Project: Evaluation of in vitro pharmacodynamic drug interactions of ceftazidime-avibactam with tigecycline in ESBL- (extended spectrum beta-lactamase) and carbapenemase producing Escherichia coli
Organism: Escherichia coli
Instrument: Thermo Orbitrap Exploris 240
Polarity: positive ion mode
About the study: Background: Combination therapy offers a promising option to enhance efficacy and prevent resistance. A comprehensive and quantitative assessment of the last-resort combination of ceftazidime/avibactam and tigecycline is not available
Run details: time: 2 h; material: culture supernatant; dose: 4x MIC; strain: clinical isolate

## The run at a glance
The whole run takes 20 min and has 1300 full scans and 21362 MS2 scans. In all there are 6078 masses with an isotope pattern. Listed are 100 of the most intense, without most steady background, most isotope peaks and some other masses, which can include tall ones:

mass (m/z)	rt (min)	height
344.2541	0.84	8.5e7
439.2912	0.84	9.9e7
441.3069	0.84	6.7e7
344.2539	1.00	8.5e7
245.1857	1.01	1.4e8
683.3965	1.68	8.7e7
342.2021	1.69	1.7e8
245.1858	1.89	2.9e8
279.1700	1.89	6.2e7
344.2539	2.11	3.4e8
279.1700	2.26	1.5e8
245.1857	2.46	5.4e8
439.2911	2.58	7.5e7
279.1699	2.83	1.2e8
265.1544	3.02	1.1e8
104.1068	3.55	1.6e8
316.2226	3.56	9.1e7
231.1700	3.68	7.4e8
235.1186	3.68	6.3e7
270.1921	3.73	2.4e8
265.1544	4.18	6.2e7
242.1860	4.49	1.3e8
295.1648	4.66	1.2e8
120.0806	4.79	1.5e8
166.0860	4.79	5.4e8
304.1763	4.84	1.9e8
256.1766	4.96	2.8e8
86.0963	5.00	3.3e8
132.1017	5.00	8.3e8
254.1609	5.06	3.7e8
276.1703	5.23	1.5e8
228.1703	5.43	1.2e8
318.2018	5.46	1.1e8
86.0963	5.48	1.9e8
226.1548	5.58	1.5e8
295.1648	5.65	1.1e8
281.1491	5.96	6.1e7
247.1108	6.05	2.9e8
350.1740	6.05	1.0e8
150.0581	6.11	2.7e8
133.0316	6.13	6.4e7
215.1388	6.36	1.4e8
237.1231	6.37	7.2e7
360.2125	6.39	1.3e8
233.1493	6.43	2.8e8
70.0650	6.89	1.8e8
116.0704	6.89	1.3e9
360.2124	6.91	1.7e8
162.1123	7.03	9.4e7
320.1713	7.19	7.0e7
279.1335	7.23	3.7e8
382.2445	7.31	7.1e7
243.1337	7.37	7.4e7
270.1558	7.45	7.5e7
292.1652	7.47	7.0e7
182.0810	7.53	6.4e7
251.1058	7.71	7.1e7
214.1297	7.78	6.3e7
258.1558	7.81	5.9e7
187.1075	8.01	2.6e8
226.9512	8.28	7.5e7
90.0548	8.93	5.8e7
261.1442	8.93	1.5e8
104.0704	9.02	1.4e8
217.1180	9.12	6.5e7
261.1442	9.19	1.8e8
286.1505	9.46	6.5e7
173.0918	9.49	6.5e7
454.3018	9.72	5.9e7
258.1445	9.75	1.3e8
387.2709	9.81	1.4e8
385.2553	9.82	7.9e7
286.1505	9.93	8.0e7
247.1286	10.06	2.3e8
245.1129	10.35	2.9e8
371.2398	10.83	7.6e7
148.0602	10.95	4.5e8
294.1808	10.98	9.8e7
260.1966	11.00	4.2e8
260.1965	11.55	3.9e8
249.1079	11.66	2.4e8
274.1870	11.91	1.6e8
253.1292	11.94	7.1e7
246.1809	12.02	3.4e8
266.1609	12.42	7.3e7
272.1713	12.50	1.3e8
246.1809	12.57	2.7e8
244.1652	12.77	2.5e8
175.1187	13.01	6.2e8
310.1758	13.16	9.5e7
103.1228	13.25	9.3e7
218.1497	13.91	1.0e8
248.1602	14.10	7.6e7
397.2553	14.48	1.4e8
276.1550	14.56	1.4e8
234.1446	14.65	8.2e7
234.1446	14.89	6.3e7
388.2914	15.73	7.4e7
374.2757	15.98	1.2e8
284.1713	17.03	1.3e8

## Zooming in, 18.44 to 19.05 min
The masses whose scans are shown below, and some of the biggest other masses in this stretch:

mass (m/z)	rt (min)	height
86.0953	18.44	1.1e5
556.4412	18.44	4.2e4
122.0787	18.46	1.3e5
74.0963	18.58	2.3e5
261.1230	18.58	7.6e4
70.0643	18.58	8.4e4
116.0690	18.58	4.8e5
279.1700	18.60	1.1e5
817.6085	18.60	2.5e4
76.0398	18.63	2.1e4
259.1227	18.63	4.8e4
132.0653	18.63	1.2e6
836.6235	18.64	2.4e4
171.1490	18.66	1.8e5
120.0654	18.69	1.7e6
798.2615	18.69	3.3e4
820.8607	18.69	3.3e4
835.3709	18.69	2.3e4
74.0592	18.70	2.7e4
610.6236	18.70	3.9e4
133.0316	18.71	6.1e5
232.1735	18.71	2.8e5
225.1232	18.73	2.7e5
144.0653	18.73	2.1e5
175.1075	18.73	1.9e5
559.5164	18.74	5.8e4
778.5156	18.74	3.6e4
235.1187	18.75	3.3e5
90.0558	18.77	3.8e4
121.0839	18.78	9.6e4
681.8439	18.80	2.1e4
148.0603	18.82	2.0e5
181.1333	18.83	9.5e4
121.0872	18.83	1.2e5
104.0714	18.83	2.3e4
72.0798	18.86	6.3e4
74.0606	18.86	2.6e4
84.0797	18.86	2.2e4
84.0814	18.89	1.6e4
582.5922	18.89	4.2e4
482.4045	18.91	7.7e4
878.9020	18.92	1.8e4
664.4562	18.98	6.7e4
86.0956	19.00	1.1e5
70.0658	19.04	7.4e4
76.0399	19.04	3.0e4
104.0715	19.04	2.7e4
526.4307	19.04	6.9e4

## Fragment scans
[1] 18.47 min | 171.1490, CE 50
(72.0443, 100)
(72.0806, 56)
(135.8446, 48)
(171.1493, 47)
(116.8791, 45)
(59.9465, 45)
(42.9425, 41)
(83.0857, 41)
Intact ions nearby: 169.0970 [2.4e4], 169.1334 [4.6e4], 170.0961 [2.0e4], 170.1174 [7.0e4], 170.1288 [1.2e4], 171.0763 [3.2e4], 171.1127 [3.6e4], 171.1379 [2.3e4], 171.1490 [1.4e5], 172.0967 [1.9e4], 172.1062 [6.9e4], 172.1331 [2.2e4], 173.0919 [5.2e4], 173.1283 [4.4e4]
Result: Likely formula C9H18N2O ([M+H]+, ion C9H19N2O+).
Peak assignments: 171.1493 precursor; 83.0857 C6H11+ (C3H8N2O lost); 72.0806 C4H10N+ (C5H9NO lost); 72.0443 C3H6NO+ (C6H13N lost)

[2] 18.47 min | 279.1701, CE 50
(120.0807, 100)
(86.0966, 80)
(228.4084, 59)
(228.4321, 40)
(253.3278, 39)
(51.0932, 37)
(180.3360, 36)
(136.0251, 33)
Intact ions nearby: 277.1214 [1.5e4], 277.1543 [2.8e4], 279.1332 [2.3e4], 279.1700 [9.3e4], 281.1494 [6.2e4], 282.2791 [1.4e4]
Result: [M+H]+ of C15H22N2O3; a weak lead is H-Phe-Leu-OH, CC(C)CC(NC(=O)C(N)Cc1ccccc1)C(=O)O or something close to it. Much of the strong signal is not assigned to this ion.

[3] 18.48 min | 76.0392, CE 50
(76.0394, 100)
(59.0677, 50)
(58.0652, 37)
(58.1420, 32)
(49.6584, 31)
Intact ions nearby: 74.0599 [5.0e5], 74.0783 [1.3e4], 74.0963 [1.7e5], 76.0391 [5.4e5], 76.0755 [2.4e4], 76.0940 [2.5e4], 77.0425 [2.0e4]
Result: Best ion formula, uncertain: C2H6NO2+.

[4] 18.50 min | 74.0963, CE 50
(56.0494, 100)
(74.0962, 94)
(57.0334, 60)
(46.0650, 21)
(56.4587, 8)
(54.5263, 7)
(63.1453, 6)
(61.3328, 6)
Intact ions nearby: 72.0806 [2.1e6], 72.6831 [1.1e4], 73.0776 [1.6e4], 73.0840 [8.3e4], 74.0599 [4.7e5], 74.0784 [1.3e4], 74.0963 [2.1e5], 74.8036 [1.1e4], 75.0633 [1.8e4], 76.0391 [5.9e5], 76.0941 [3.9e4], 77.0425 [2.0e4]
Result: Likely formula C4H11N ([M+H]+, ion C4H12N+). The spectrum may be mixed.

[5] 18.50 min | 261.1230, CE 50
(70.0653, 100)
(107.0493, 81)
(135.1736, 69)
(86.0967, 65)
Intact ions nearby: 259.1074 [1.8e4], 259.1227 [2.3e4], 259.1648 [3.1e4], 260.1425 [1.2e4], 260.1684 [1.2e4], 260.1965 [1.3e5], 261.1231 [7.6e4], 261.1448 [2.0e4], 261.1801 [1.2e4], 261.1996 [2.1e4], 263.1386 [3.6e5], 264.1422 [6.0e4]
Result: [M+H]+ of C14H16N2O3; a weak lead is cyclo(tyrosyl-prolyl), O=C1NC(Cc2ccc(O)cc2)C(=O)N2CCCC12 or something close to it.
Ranked candidates for C14H16N2O3 [M+H]+: cyclo(tyrosyl-prolyl), O=C1NC(Cc2ccc(O)cc2)C(=O)N2CCCC12 0.48; something else 0.52
Peak assignments: 107.0493 C7H7O+ (C7H10N2O2 lost); 86.0967 C5H12N+ (C9H5NO3 lost); 70.0653 C4H8N+ (C10H9NO3 lost)

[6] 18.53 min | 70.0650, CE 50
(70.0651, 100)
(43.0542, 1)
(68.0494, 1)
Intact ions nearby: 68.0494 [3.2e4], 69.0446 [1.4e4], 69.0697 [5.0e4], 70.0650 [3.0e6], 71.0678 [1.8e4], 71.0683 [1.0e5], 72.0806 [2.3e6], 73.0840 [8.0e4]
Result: Ion formula C4H8N+; adduct and structure open.
Peak assignments: 70.0651 precursor; 43.0542 C3H7+ (HCN lost)

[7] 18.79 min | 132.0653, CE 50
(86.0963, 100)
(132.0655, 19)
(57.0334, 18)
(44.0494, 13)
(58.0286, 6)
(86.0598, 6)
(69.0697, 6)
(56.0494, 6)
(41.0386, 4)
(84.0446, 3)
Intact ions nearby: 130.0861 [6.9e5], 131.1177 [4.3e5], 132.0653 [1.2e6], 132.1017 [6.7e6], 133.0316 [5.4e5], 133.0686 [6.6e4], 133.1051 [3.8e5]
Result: Ion formula C5H10NO3+; adduct and structure open. Much of the strong signal is not assigned to this ion. The spectrum may be mixed.

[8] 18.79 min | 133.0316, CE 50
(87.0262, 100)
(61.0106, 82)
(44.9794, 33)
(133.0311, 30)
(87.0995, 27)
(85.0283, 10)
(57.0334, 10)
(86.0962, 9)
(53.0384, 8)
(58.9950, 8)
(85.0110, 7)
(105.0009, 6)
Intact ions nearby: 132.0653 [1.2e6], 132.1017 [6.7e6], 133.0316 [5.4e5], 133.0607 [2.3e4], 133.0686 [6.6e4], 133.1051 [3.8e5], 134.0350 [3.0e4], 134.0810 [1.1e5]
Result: Likely formula C5H8O2S ([M+H]+, ion C5H9O2S+). The spectrum may be mixed.
Ranked candidates for C5H8O2S [M+H]+: 3-methylsulfanyloxolan-2-one, CSC1CCOC1=O 0.19; something else 0.81
Peak assignments: 133.0311 precursor; 105.0009 C3H5O2S+ (C2H4 lost); 87.0262 C4H7S+ (CH2O2 lost); 85.0283 C4H5O2+ (CH4S lost); 85.0110 C4H5S+ (CH4O2 lost); 61.0106 C2H5S+ (C3H4O2 lost); 58.9950 C2H3S+ (C3H6O2 lost); 57.0334 C3H5O+ (C2H4OS lost); 53.0384 C4H5+ (CH4O2S lost); 44.9794 CHS+ (C4H8O2 lost)

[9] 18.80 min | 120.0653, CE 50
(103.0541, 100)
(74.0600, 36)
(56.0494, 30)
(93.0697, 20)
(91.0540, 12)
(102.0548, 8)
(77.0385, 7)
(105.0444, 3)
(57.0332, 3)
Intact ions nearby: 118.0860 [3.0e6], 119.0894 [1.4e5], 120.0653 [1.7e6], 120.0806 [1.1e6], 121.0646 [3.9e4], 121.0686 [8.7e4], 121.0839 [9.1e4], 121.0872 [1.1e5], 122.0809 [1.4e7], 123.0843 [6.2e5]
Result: Ion formula C4H10NO3+; adduct and structure open.

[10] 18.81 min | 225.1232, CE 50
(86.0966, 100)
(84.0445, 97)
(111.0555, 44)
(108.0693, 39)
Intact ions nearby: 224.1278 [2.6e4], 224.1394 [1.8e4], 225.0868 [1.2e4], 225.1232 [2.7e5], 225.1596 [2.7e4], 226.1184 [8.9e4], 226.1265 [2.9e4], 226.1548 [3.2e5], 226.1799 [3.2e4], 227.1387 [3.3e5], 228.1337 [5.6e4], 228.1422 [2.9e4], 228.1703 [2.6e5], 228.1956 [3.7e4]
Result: Likely formula C11H16N2O3 ([M+H]+, ion C11H17N2O3+).
Ranked candidates: Pyroglutamylleucine, CC(C)CC(NC(=O)C1CCC(=O)N1)C(=O)O as [M+H-H2O]+ 0.15; 2-methyl-2-(4-methyl-6-oxopyrimidin-1-yl)pentanoic acid, CCCC(C)(C(=O)O)n1cnc(C)cc1=O as [M+H]+ 0.03; something else 0.82
Peak assignments: 111.0555 C5H7N2O+ (C6H10O2 lost); 86.0966 C5H12N+ (C6H5NO3 lost); 84.0445 C4H6NO+ (C7H11NO2 lost)

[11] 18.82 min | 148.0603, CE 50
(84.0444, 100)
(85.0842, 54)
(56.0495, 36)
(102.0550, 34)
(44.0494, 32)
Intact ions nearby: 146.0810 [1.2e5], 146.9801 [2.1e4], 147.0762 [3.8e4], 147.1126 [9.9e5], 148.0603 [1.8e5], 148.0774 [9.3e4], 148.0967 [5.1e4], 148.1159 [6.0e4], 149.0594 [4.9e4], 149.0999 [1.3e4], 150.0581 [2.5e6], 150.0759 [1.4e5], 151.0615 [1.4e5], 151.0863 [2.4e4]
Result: Likely formula C5H9NO4 ([M+H]+, ion C5H10NO4+). Likely class: Carboxylic acids and derivatives. The spectrum may be mixed.
Ranked candidates for C5H9NO4 [M+H]+: glutamic acid, NC(CCC(=O)O)C(=O)O 0.49; 4-Hydroxyglutamate semialdehyde, NC(CC(O)C=O)C(=O)O 0.04; something else 0.47
Peak assignments: 102.0550 C4H8NO2+ (CH2O2 lost); 84.0444 C4H6NO+ (CH2O2 + H2O lost); 56.0495 C3H6N+ (C2H4O4 lost); 44.0494 C2H6N+ (C3H4O4 lost)

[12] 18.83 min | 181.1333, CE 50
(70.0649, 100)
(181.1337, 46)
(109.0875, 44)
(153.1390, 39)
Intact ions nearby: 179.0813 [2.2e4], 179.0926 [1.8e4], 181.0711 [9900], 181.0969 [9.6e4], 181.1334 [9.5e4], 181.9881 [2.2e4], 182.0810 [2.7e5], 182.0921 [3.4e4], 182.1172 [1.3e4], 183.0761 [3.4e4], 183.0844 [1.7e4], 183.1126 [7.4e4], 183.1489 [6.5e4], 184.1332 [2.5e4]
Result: Likely formula C10H16N2O ([M+H]+, ion C10H17N2O+). The spectrum may be mixed.
Ranked candidates for C10H16N2O [M+H]+: 2-(3,4-dihydro-2H-pyrrol-4-yl)piperidine-1-carbaldehyde, O=CN1CCCCC1C1C=NCC1 0.15; Smipine, O=CN1CCCCC1C1=NCCC1 0.04; something else 0.81
Peak assignments: 181.1337 precursor; 153.1390 C9H17N2+ (CO lost); 70.0649 C4H8N+ (C6H9NO lost)

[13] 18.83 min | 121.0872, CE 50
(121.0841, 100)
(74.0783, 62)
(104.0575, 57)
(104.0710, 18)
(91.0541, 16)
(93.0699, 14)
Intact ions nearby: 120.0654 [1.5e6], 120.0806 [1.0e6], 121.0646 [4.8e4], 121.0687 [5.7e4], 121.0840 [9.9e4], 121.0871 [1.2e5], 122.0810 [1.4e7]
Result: Small ions: 93.0699 C7H9+, 91.0541 C7H7+. Possible markers: 91.0541 (benzyl or tropylium). No confident formula. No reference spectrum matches. The spectrum may be mixed.

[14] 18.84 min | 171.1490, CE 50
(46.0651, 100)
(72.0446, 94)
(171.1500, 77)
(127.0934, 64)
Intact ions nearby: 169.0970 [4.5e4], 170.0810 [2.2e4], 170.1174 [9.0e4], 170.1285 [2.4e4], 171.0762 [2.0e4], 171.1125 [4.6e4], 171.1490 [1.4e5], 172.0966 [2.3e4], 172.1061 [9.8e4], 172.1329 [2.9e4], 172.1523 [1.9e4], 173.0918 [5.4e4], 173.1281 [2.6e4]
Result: Likely formula C9H18N2O ([M+H]+, ion C9H19N2O+).
Peak assignments: 171.1500 precursor; 72.0446 C3H6NO+ (C6H13N lost); 46.0651 C2H8N+ (C7H11NO lost)

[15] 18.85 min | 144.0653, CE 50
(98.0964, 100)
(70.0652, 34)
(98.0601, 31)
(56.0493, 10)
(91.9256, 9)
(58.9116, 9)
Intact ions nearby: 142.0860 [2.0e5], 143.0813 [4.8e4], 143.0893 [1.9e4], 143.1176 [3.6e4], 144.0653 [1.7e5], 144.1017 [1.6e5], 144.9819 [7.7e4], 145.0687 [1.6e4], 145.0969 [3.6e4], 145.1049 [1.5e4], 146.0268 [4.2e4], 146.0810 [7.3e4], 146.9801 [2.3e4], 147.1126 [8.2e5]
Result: Likely formula C6H9NO3 ([M+H]+, ion C6H10NO3+). Much of the strong signal is not assigned to this ion.

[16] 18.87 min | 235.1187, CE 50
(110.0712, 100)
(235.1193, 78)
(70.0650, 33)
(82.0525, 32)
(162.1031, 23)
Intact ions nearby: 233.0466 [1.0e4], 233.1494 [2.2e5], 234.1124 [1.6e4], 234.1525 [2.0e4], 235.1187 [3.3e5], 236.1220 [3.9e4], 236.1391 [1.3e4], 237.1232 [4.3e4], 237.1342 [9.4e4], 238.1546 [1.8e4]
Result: Likely Cyclo(his-pro), O=C1C(Cc2cnc[nH]2)N=C(O)C2CCCN12 (C11H14N4O2, [M+H]+). Likely class: Carboxylic acids and derivatives.
Ranked candidates for C11H14N4O2 [M+H]+: Cyclo(his-pro), O=C1C(Cc2cnc[nH]2)N=C(O)C2CCCN12 0.86; something else 0.14
Peak assignments: 235.1193 precursor; 162.1031 C9H12N3+ (C2H3NO2 lost); 110.0712 C5H8N3+ histidine immonium; 70.0650 C4H8N+ pyrrolinium (proline/pyrrolidine immonium)

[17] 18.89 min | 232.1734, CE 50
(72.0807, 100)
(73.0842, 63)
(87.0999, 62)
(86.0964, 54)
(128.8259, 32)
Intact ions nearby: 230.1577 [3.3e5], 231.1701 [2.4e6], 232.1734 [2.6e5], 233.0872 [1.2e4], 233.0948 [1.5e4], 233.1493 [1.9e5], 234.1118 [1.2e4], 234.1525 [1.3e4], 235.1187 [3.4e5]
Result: Ion formula C11H23N2O3+; adduct and structure open. The selected precursor is its M+1 isotope peak.

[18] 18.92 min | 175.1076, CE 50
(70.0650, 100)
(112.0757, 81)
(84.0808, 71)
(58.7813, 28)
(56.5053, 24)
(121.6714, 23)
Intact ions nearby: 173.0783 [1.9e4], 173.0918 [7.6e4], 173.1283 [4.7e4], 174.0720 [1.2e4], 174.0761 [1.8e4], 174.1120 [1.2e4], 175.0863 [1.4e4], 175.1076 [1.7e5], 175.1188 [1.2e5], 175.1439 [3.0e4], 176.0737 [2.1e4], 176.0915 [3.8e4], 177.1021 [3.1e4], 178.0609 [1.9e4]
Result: Ion formula C7H15N2O3+; adduct and structure open. Likely class: Carboxylic acids and derivatives.
Ranked candidates for C7H14N2O3 [M+H]+: N-epsilon-Formyl-L-lysine, NC(CCCCNC=O)C(=O)O 0.20; something else 0.80
Peak assignments: 112.0757 C6H10NO+ (CH5NO2 lost); 84.0808 C5H10N+ (C2H5NO3 lost); 70.0650 C4H8N+ (C3H7NO3 lost)

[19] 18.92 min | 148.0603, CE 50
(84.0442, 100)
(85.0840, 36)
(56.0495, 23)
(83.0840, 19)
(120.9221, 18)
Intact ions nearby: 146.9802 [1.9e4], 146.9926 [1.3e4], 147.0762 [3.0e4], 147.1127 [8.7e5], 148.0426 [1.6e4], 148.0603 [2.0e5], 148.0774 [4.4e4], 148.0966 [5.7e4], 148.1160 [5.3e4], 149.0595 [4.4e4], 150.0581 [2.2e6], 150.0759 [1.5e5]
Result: [M+H]+ of C5H9NO4; a weak lead is glutamic acid, NC(CCC(=O)O)C(=O)O or something close to it.
Ranked candidates for C5H9NO4 [M+H]+: glutamic acid, NC(CCC(=O)O)C(=O)O 0.48; 4-Hydroxyglutamate semialdehyde, NC(CC(O)C=O)C(=O)O 0.07; something else 0.45
Peak assignments: 84.0442 C4H6NO+ (CH2O2 + H2O lost); 56.0495 C3H6N+ (C2H4O4 lost)

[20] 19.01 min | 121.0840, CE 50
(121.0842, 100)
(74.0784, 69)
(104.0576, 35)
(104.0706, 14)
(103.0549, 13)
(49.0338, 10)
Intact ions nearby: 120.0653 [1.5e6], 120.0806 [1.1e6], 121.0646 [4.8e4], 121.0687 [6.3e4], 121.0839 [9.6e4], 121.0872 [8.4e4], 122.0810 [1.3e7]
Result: Ion formula C8H10N+; adduct and structure open. The selected precursor is its M+1 isotope peak. The spectrum may be mixed.

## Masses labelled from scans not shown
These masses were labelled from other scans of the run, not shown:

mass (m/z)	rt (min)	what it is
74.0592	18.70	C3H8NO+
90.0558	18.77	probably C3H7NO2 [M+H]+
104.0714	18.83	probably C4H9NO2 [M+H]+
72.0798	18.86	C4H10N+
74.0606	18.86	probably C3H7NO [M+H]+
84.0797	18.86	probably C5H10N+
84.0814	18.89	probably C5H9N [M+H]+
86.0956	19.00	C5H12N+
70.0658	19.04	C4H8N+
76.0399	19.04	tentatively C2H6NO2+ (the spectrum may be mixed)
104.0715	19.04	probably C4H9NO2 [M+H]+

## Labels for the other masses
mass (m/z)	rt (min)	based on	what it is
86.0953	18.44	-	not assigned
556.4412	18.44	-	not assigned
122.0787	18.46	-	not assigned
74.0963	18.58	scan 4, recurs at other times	probably C4H11N [M+H]+ (the spectrum may be mixed) (perhaps background, or a peak's tail)
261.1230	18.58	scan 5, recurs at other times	tentatively cyclo(tyrosyl-prolyl) or an isomer, C14H16N2O3 [M+H]+ (perhaps background, or a peak's tail)
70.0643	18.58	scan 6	C4H8N+
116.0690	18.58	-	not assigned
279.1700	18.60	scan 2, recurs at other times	tentatively H-Phe-Leu-OH or an isomer, C15H22N2O3 [M+H]+ (the spectrum may be mixed) (perhaps background, or a peak's tail)
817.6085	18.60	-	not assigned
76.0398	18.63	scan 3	tentatively C2H6NO2+
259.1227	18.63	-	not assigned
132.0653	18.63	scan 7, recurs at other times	probably C5H10NO3+ (the spectrum may be mixed) (perhaps background, or a peak's tail)
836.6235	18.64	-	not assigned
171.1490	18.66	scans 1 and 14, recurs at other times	probably C9H18N2O [M+H]+ (perhaps background, or a peak's tail)
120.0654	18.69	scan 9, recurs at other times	probably C4H10NO3+ (perhaps background, or a peak's tail)
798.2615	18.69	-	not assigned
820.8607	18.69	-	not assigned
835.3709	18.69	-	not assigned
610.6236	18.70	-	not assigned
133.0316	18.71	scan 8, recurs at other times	probably C5H8O2S [M+H]+ (the spectrum may be mixed) (perhaps background, or a peak's tail)
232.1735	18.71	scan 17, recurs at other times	perhaps an isotope peak of C11H23N2O3+ (perhaps background, or a peak's tail)
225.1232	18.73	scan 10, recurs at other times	probably C11H16N2O3 [M+H]+ (perhaps background, or a peak's tail)
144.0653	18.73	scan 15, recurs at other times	probably C6H9NO3 [M+H]+ (the spectrum may be mixed) (perhaps background, or a peak's tail)
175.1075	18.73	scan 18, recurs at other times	C7H15N2O3+ (perhaps background, or a peak's tail)
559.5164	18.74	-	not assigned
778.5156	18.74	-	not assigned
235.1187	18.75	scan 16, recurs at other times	likely Cyclo(his-pro), C11H14N4O2 [M+H]+ (perhaps background, or a peak's tail)
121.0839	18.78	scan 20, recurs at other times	perhaps an isotope peak of C8H10N+ (perhaps background, or a peak's tail)
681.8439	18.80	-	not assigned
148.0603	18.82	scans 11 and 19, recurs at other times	tentatively glutamic acid or an isomer, C5H9NO4 [M+H]+ (perhaps background, or a peak's tail)
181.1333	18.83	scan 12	probably C10H16N2O [M+H]+ (the spectrum may be mixed)
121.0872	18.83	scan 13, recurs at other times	not assigned (perhaps background, or a peak's tail)
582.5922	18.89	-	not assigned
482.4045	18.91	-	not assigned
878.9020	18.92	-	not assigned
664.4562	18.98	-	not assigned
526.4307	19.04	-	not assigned